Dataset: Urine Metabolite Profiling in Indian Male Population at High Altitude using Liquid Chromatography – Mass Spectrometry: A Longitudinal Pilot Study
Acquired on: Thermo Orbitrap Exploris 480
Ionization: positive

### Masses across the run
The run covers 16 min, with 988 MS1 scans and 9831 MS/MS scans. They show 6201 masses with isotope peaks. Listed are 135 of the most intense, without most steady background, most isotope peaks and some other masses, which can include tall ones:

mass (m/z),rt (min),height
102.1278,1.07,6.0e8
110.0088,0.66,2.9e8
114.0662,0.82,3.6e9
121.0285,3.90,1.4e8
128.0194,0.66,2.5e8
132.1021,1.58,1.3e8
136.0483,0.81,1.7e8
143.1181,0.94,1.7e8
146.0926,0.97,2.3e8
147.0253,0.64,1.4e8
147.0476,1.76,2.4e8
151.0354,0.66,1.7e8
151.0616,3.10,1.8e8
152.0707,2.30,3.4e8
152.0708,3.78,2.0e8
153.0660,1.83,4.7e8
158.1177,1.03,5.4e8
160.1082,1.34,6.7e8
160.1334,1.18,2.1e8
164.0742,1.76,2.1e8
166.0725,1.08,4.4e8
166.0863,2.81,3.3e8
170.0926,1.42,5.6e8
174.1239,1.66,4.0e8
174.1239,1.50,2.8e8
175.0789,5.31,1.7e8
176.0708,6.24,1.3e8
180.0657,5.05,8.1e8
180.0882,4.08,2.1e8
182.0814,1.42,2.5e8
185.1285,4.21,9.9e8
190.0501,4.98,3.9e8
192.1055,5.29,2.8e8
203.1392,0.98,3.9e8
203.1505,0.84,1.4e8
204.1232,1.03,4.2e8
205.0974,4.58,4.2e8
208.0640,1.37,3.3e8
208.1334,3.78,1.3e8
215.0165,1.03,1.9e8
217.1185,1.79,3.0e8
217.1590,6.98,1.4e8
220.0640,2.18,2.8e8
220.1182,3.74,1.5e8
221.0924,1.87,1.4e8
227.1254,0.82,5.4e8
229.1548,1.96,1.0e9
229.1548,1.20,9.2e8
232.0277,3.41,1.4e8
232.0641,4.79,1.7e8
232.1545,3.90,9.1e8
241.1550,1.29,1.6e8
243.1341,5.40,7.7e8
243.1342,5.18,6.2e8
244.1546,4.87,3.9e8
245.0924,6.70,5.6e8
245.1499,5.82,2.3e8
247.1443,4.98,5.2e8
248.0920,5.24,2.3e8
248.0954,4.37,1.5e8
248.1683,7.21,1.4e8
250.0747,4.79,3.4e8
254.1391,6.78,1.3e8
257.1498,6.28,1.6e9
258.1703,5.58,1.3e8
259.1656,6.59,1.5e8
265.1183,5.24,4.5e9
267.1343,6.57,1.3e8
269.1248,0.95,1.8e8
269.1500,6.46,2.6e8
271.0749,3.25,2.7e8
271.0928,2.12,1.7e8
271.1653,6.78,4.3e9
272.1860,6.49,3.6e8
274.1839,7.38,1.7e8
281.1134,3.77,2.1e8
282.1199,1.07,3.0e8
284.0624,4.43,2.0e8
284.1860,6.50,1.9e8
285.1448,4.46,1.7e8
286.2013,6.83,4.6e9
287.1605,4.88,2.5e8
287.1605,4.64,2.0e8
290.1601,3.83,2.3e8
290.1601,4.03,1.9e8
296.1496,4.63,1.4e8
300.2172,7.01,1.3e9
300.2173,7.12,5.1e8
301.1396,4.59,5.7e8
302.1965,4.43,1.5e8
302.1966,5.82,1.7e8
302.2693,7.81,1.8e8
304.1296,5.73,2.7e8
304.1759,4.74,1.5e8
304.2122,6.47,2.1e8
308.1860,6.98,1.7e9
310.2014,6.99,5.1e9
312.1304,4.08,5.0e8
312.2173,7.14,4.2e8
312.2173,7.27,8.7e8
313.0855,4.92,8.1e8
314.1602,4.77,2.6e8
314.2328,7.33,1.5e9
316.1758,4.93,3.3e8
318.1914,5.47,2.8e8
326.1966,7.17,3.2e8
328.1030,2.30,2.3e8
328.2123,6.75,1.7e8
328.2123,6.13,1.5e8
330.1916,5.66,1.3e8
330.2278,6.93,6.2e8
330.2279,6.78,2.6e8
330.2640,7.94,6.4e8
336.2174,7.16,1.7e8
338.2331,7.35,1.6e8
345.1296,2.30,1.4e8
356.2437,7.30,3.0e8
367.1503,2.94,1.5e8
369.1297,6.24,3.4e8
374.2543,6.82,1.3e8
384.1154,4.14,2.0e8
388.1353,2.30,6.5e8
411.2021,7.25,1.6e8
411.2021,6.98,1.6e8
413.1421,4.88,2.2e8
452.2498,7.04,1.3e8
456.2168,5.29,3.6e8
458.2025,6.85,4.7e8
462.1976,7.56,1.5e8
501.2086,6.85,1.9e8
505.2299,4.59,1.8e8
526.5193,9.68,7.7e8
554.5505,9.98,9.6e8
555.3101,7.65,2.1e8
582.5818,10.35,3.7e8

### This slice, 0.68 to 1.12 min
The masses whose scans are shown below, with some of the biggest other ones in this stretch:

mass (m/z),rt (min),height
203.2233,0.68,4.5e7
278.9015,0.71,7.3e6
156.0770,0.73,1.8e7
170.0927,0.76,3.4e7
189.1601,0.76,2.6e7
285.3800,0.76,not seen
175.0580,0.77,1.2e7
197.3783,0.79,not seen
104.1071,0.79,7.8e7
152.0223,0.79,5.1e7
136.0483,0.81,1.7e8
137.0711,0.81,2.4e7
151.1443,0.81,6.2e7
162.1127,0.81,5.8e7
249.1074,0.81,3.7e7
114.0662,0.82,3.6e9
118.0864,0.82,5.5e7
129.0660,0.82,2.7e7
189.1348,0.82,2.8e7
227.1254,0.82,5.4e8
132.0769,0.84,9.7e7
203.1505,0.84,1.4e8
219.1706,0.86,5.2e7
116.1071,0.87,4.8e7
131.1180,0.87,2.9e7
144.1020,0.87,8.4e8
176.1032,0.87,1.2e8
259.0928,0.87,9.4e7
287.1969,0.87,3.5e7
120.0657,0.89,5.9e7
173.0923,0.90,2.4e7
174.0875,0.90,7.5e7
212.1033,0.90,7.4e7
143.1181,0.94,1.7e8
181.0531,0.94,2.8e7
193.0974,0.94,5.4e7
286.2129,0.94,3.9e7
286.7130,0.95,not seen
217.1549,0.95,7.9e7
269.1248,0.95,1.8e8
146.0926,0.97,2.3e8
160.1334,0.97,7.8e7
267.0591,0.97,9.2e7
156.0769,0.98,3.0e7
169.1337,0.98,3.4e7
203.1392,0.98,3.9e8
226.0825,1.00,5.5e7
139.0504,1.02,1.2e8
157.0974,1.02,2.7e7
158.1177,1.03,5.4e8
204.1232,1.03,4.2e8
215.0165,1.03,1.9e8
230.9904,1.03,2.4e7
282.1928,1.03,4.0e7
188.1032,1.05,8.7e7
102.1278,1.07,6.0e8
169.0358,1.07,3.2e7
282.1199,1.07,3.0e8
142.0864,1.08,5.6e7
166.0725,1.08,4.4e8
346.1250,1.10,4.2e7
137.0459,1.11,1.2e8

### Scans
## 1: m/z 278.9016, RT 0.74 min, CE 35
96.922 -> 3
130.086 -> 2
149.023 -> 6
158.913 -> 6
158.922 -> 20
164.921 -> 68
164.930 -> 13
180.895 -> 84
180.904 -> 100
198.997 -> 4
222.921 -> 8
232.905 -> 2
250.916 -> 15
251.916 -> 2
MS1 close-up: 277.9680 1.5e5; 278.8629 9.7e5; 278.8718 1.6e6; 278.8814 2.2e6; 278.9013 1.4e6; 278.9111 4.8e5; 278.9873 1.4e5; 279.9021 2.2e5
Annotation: Likely inorganic or metal-containing ion. (p = 0.80) The spectrum may be mixed.

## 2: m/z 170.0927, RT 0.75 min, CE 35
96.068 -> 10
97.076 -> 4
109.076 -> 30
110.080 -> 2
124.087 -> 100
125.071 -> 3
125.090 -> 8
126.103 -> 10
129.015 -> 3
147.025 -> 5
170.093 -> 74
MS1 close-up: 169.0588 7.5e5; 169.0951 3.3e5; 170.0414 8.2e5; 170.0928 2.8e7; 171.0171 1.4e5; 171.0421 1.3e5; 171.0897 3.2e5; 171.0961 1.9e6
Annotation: [M+H]+ of C7H11N3O2; best candidate, uncertain: 3-methylhistidine, Cn1cncc1CC(N)C(=O)O. (p = 0.58). Likely class: Carboxylic acids and derivatives.
Assigned peaks: 97.076 = C5H9N2+; 109.076 = C6H9N2+; 124.087 = C6H10N3+; 126.103 = C6H12N3+; 170.093 = C7H12N3O2+ precursor
Ranked candidates for C7H11N3O2 [M+H]+: 3-methylhistidine, Cn1cncc1CC(N)C(=O)O: 58%; 1-Methyl-L-histidine, Cn1cnc(CC(N)C(=O)O)c1: 19%; other: 23%

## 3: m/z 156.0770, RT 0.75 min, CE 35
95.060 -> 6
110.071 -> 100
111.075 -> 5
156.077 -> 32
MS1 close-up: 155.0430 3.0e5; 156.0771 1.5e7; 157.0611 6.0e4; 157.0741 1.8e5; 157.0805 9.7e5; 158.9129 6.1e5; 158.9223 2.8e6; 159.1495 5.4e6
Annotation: Best structure, with high confidence: histidine, NC(Cc1c[nH]cn1)C(=O)O (C6H9N3O2, [M+H]+). (p = 0.91). Likely class: Carboxylic acids and derivatives.
Assigned peaks: 95.060 = C5H7N2+; 110.071 = C5H8N3+ histidine immonium; 156.077 = C6H10N3O2+ precursor
Ranked candidates for C6H9N3O2 [M+H]+: histidine, NC(Cc1c[nH]cn1)C(=O)O: 91%; other: 9%

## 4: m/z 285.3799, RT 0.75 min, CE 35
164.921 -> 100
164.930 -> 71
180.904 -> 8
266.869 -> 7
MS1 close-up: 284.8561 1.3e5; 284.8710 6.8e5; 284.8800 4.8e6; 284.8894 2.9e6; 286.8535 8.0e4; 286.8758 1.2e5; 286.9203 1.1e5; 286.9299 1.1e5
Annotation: Likely inorganic or metal-containing ion. (p = 0.80)

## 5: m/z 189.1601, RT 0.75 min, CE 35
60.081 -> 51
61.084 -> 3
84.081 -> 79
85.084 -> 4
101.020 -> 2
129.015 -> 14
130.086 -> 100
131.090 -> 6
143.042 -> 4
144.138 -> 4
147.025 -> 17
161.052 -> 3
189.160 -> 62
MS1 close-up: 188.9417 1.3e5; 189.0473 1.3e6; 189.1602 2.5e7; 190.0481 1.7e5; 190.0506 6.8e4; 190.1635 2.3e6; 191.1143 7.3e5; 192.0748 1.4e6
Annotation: Nepsilon,nepsilon,nepsilon-trimethyllysine, C9H20N2O2, [M+H]+, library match (level 2). SMILES C[N+](C)(C)CCCCC(N)C(=O)[O-]. (Organic acids and derivatives > Carboxylic acids and derivatives).
Assigned peaks: 60.081 = C3H10N+ protonated trimethylamine; 84.081 = C5H10N+; 130.086 = C6H12NO2+; 144.138 = C8H18NO+; 189.160 = C9H21N2O2+ precursor

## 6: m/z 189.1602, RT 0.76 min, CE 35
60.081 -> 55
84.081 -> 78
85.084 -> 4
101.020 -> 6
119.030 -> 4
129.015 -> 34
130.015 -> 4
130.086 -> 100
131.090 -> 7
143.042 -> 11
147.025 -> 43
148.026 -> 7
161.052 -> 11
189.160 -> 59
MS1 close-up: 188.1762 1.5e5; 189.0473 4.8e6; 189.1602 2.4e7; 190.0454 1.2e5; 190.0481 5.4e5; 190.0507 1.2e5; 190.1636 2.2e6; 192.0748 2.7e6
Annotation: Ion formula C9H21N2O2+; adduct and structure open. (p = 1.00). Likely class: Carboxylic acids and derivatives.
Assigned peaks: 60.081 = C3H10N+; 84.081 = C5H10N+; 130.086 = C6H12NO2+; 189.160 = C9H21N2O2+ precursor

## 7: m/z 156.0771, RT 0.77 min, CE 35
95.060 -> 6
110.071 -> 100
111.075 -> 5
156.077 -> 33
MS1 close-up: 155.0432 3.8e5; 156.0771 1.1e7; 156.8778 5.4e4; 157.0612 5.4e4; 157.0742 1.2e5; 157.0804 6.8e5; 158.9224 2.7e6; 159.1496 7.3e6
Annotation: Best structure, with high confidence: histidine, NC(Cc1c[nH]cn1)C(=O)O (C6H9N3O2, [M+H]+). (p = 0.91). Likely class: Carboxylic acids and derivatives.
Assigned peaks: 95.060 = C5H7N2+; 110.071 = C5H8N3+ histidine immonium; 156.077 = C6H10N3O2+ precursor
Ranked candidates for C6H9N3O2 [M+H]+: histidine, NC(Cc1c[nH]cn1)C(=O)O: 91%; other: 9%

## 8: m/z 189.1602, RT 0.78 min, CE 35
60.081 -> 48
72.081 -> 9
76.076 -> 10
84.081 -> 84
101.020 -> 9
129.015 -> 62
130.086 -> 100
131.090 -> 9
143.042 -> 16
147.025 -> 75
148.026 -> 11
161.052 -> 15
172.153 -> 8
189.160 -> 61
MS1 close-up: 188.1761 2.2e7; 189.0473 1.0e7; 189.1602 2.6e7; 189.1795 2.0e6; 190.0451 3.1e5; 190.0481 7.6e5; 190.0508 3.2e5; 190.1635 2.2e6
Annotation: Ion formula C9H21N2O2+; adduct and structure open. (p = 1.00). Likely class: Carboxylic acids and derivatives.
Assigned peaks: 60.081 = C3H10N+; 72.081 = C4H10N+; 76.076 = C3H10NO+; 84.081 = C5H10N+; 130.086 = C6H12NO2+; 189.160 = C9H21N2O2+ precursor

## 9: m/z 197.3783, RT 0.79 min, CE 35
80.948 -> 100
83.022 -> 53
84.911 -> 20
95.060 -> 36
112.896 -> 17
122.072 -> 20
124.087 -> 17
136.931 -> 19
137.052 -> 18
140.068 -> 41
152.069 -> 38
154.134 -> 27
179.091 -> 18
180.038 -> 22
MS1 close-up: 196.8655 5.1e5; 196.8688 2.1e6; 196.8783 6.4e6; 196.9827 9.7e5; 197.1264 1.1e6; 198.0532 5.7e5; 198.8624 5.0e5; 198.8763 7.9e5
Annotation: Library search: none. Formula: undetermined.

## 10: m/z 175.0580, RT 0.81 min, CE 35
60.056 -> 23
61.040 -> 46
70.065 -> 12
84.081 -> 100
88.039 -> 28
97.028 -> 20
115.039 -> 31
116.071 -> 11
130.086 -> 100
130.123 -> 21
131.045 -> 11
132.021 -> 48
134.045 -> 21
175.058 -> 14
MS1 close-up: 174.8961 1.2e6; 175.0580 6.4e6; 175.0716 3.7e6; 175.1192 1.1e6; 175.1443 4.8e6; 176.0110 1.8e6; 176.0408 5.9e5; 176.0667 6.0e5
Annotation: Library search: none. Formula: undetermined. Fragments with one fitting formula: 70.065 C4H8N+. The spectrum may be mixed.

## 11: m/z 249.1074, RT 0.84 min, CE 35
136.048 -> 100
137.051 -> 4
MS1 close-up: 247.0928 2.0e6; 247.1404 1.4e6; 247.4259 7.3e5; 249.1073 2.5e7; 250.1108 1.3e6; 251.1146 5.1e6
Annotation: Best ion formula, uncertain: C8H14N6NaO2+. (p = 0.62).
Assigned peaks: 136.048 = C4H7N3NaO+

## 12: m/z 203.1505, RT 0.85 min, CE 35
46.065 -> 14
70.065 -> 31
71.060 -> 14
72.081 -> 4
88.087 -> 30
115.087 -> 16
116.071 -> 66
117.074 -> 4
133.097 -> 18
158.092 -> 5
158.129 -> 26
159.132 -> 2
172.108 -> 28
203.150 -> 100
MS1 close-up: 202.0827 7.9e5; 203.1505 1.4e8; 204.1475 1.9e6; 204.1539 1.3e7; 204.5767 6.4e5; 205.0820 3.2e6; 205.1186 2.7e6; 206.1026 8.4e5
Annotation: [M+H]+ of C8H18N4O2; best candidate, uncertain: Symmetric dimethylarginine, CN=C(NC)NCCCC(N)C(=O)O. (p = 0.52). Likely class: Carboxylic acids and derivatives.
Assigned peaks: 46.065 = C2H8N+; 70.065 = C4H8N+; 71.060 = C3H7N2+; 72.081 = C4H10N+; 88.087 = C3H10N3+; 115.087 = C5H11N2O+; 116.071 = C5H10NO2+; 133.097 = C5H13N2O2+; 158.092 = C6H12N3O2+; 158.129 = C7H16N3O+; 172.108 = C7H14N3O2+; 203.150 = C8H19N4O2+ precursor
Ranked candidates for C8H18N4O2 [M+H]+: Symmetric dimethylarginine, CN=C(NC)NCCCC(N)C(=O)O: 52%; N,N-dimethylarginine, [H]N=C(NCCCC(N)C(=O)O)N(C)C: 12%; other: 36%

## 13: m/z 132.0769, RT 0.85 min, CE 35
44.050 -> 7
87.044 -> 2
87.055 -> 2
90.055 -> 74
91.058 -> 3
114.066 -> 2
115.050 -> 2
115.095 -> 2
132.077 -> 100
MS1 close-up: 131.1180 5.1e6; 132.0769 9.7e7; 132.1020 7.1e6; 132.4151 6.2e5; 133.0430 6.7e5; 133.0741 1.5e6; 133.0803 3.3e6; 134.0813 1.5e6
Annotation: Creatine, C4H9N3O2, [M+H]+, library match (level 2). SMILES CN(CC(=O)O)C(=N)N. Class: Organic acids and derivatives / Carboxylic acids and derivatives.
Assigned peaks: 44.050 = C2H6N+; 87.055 = C3H7N2O+; 90.055 = C3H8NO2+; 114.066 = C4H8N3O+; 115.050 = C4H7N2O2+; 132.077 = C4H10N3O2+ precursor

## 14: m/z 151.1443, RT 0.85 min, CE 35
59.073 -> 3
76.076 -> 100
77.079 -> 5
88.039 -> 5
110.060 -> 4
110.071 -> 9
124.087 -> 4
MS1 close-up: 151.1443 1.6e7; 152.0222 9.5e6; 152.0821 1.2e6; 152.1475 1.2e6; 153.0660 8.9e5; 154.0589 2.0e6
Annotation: Ion formula C6H19N2O2+; adduct and structure open. (p = 0.98).
Assigned peaks: 76.076 = C3H10NO+

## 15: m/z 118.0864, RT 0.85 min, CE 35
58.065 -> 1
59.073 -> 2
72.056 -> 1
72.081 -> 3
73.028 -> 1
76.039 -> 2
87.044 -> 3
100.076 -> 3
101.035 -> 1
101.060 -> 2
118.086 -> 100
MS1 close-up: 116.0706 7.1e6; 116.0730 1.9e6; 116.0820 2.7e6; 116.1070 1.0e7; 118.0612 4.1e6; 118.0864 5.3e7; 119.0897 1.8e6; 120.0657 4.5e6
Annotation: Ion formula C5H12NO2+; adduct and structure open. (p = 1.00). Likely class: Carboxylic acids and derivatives.
Assigned peaks: 58.065 = C3H8N+; 72.081 = C4H10N+; 73.028 = C3H5O2+; 76.039 = C2H6NO2+; 87.044 = C4H7O2+; 100.076 = C5H10NO+; 101.060 = C5H9O2+; 118.086 = C5H12NO2+ precursor

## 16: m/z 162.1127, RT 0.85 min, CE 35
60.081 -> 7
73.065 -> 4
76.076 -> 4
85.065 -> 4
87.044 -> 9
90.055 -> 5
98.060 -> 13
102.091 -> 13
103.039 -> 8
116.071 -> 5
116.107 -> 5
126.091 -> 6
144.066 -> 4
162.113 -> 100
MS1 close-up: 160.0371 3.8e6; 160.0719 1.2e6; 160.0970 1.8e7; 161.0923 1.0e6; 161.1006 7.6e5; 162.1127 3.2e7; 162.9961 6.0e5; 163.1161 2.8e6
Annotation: Ion formula C7H16NO3+; adduct and structure open. (p = 1.00).
Assigned peaks: 60.081 = C3H10N+; 73.065 = C4H9O+; 76.076 = C3H10NO+; 85.065 = C5H9O+; 87.044 = C4H7O2+; 90.055 = C3H8NO2+; 98.060 = C5H8NO+; 102.091 = C5H12NO+; 103.039 = C4H7O3+; 116.071 = C5H10NO2+; 116.107 = C6H14NO+; 126.091 = C7H12NO+; 162.113 = C7H16NO3+ precursor

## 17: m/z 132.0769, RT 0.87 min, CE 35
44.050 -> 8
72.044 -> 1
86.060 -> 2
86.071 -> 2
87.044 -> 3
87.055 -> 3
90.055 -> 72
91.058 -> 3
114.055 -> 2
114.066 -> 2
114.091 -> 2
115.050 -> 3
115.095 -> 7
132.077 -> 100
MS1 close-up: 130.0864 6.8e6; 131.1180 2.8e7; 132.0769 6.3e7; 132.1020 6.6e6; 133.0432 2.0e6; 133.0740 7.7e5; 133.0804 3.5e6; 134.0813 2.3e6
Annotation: [M+H]+ of Creatine (C4H9N3O2); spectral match. CN(CC(=O)O)C(=N)N. Class: Organic acids and derivatives / Carboxylic acids and derivatives.
Assigned peaks: 44.050 = C2H6N+; 87.055 = C3H7N2O+; 90.055 = C3H8NO2+; 114.066 = C4H8N3O+; 115.050 = C4H7N2O2+; 132.077 = C4H10N3O2+ precursor

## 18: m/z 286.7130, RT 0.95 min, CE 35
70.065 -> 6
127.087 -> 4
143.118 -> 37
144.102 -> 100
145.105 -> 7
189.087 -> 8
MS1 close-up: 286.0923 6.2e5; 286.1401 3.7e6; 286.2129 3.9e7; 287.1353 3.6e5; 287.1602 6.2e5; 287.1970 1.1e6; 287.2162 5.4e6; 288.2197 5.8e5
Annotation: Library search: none. Formula: undetermined. Fragments with one fitting formula: 70.065 C4H8N+.

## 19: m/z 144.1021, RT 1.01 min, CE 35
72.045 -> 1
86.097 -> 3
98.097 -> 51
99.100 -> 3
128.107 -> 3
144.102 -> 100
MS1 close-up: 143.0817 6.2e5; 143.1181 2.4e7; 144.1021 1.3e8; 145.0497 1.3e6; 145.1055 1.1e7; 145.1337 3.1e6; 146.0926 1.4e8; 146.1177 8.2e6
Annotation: Ion formula C7H14NO2+; adduct and structure open. (p = 1.00).
Assigned peaks: 86.097 = C5H12N+; 98.097 = C6H12N+; 144.102 = C7H14NO2+ precursor

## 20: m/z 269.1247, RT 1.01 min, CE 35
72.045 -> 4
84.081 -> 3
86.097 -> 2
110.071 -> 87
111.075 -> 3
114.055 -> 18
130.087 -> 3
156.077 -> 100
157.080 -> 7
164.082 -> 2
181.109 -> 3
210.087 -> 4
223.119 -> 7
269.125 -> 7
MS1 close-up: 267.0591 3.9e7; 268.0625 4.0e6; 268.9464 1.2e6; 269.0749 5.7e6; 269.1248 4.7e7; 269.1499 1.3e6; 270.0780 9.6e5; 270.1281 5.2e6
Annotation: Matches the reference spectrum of N-Acetyl-L-carnosine. Formula C11H16N4O4, ion [M+H]+, structure CC(=O)NCCC(=O)NC(Cc1cnc[nH]1)C(=O)O. Belongs to Organic acids and derivatives > Peptidomimetics.
Assigned peaks: 72.045 = C3H6NO+; 110.071 = C5H8N3+ histidine immonium; 114.055 = C5H8NO2+ from *C(=O)CCNC(C)=O; 156.077 = C6H10N3O2+ from *NC(Cc1cnc[nH]1)C(=O)O; 164.082 = C8H10N3O+; 181.109 = C8H13N4O+; 210.087 = C9H12N3O3+ from *CCC(=O)NC(Cc1cnc[nH]1)C(=O)O; 223.119 = C10H15N4O2+; 269.125 = C11H17N4O4+ precursor

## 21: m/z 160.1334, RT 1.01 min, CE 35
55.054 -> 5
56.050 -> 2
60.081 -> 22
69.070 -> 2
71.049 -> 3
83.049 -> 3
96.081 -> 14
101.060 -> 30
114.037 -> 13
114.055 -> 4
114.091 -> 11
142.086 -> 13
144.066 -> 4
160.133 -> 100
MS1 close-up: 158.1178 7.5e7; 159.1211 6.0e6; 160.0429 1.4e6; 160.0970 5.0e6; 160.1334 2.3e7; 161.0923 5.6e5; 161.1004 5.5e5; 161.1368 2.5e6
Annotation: Ion formula C8H18NO2+; adduct and structure open. (p = 1.00).
Assigned peaks: 55.054 = C4H7+; 56.050 = C3H6N+; 60.081 = C3H10N+; 69.070 = C5H9+; 71.049 = C4H7O+; 83.049 = C5H7O+; 96.081 = C6H10N+; 101.060 = C5H9O2+; 114.091 = C6H12NO+; 160.133 = C8H18NO2+ precursor

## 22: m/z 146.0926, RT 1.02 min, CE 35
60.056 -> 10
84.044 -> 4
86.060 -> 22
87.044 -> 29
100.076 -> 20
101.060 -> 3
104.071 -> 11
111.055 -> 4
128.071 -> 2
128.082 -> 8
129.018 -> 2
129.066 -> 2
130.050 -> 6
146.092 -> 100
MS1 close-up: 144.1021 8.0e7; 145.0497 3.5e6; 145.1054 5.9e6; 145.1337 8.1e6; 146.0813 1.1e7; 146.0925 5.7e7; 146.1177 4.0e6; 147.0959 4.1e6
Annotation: Ion C5H12N3O2+, likely [M+H]+ of C5H11N3O2; structure open. (p = 0.99).
Assigned peaks: 84.044 = C4H6NO+; 86.060 = C4H8NO+; 87.044 = C4H7O2+; 104.071 = C4H10NO2+; 111.055 = C5H7N2O+; 128.082 = C5H10N3O+; 129.066 = C5H9N2O2+; 146.092 = C5H12N3O2+ precursor
Ranked candidates for C5H11N3O2 [M+H]+: 4-guanidinobutanoic acid, NC(N)=NCCCC(=O)O: 28%; 4-(hydrazinylmethylideneamino)butanoic acid, NN=CNCCCC(=O)O: 10%; other: 62%

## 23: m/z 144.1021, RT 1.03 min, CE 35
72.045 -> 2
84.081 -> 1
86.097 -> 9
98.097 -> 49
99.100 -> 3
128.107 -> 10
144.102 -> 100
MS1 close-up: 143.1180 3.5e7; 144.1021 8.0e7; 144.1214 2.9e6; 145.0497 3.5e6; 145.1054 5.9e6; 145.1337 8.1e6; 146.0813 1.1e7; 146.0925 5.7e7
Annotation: Ion formula C7H14NO2+; adduct and structure open. (p = 1.00).
Assigned peaks: 72.045 = C3H6NO+; 86.097 = C5H12N+; 98.097 = C6H12N+; 144.102 = C7H14NO2+ precursor

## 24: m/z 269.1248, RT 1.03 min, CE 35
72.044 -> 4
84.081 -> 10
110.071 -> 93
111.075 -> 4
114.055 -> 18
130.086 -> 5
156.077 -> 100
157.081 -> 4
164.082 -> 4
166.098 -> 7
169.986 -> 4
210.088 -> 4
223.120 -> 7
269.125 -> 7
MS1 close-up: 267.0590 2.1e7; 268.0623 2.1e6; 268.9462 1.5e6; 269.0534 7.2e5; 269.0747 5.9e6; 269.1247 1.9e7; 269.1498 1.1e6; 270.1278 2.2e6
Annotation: Level 2: N-Acetyl-L-carnosine | C11H16N4O4 | [M+H]+ | CC(=O)NCCC(=O)NC(Cc1cnc[nH]1)C(=O)O Regioisomers cannot be ruled out by MS2. Compound class: Organic acids and derivatives / Peptidomimetics.
Assigned peaks: 72.044 = C3H6NO+; 110.071 = C5H8N3+ histidine immonium; 114.055 = C5H8NO2+ from *C(=O)CCNC(C)=O; 156.077 = C6H10N3O2+ from *NC(Cc1cnc[nH]1)C(=O)O; 164.082 = C8H10N3O+; 210.088 = C9H12N3O3+ from *CCC(=O)NC(Cc1cnc[nH]1)C(=O)O; 223.120 = C10H15N4O2+; 269.125 = C11H17N4O4+ precursor

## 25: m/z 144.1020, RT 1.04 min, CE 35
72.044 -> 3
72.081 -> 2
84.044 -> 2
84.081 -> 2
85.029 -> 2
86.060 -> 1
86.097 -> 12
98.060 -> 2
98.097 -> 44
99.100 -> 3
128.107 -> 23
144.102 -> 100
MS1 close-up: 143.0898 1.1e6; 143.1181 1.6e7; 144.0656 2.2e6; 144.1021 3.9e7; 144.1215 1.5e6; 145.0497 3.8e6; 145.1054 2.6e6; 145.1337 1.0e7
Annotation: Ion formula C7H14NO2+; adduct and structure open. (p = 1.00).
Assigned peaks: 72.044 = C3H6NO+; 72.081 = C4H10N+; 84.044 = C4H6NO+; 85.029 = C4H5O2+; 86.097 = C5H12N+; 98.060 = C5H8NO+; 98.097 = C6H12N+; 144.102 = C7H14NO2+ precursor

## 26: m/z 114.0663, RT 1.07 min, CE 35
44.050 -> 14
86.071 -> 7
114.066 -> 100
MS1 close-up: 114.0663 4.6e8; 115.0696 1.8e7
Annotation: This mass peaks at the same time as that of scan 13, and the two masses fit one molecule, C4H9N3O2, as [M+H]+ there and [M+H-H2O]+ here. From this scan alone: [M+H]+ of C4H7N3O; a weak lead is Creatinine, CN1CC(=O)NC1=N or something close to it. (p = 0.59).
Assigned peaks: 44.050 = C2H6N+; 86.071 = C3H8N3+; 114.066 = C4H8N3O+ precursor
Ranked candidates for C4H7N3O [M+H]+: Creatinine, CN1CC(=O)NC1=N: 42%; other: 58%

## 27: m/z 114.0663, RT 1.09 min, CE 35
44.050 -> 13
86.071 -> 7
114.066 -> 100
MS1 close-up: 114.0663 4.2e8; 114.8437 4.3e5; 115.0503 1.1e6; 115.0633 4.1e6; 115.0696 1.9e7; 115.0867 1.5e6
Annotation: This mass peaks at the same time as that of scan 13, and together they fit one molecule, C4H9N3O2, as [M+H]+ there and [M+H-H2O]+ here. Without that clue: [M+H]+ of C4H7N3O; a weak lead is Creatinine, CN1CC(=O)NC1=N or something close to it. (p = 0.59).
Assigned peaks: 44.050 = C2H6N+; 86.071 = C3H8N3+; 114.066 = C4H8N3O+ precursor
Ranked candidates for C4H7N3O [M+H]+: Creatinine, CN1CC(=O)NC1=N: 42%; other: 58%

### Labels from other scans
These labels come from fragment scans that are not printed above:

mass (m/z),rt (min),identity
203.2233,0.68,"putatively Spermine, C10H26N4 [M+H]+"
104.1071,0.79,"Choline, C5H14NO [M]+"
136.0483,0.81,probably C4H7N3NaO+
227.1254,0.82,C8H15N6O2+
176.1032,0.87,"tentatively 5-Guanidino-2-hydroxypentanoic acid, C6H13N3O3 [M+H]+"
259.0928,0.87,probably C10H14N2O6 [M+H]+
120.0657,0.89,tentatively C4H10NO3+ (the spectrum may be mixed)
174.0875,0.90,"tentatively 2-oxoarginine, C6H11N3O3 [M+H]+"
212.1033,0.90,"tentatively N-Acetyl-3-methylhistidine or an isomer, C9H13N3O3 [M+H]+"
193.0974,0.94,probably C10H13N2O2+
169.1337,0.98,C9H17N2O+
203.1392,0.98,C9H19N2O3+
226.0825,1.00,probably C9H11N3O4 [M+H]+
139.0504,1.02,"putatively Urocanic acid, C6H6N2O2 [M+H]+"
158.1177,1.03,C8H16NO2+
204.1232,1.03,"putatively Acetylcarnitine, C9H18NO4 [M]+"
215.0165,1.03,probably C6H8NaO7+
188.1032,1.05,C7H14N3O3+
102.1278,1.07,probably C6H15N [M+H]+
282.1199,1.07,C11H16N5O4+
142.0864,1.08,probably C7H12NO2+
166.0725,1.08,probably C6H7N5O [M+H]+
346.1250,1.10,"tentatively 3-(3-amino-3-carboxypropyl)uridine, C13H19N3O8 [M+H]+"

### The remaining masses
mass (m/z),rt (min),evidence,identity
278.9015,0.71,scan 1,probably an inorganic or metal-containing ion
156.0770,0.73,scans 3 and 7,"histidine, C6H9N3O2 [M+H]+"
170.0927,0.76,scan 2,"tentatively 3-methylhistidine, C7H11N3O2 [M+H]+"
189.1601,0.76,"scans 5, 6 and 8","putatively Nepsilon,nepsilon,nepsilon-trimethyllysine, C9H20N2O2 [M+H]+"
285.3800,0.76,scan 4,"probably an inorganic or metal-containing ion (not in the survey scan, so doubtful)"
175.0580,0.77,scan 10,no label
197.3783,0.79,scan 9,no label
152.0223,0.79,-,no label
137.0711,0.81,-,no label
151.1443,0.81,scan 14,C6H19N2O2+
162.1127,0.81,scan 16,C7H16NO3+
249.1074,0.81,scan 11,tentatively C8H14N6NaO2+
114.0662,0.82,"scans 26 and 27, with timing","tentatively Creatinine or an isomer, C4H7N3O [M+H]+, though it may just be [M+H-H2O]+ of the molecule that gives 132.0769 (putatively Creatine)"
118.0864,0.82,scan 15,C5H12NO2+
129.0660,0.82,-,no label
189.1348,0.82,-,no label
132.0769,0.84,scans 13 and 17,"putatively Creatine, C4H9N3O2 [M+H]+"
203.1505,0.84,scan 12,"tentatively Symmetric dimethylarginine, C8H18N4O2 [M+H]+"
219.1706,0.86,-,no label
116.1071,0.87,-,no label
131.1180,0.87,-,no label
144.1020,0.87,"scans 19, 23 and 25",C7H14NO2+
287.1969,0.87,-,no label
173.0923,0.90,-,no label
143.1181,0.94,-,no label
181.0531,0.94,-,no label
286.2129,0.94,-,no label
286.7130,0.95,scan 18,no label
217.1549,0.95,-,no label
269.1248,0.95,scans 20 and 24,"putatively N-Acetyl-L-carnosine, C11H16N4O4 [M+H]+"
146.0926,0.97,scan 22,probably C5H11N3O2 [M+H]+
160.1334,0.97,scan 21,C8H18NO2+
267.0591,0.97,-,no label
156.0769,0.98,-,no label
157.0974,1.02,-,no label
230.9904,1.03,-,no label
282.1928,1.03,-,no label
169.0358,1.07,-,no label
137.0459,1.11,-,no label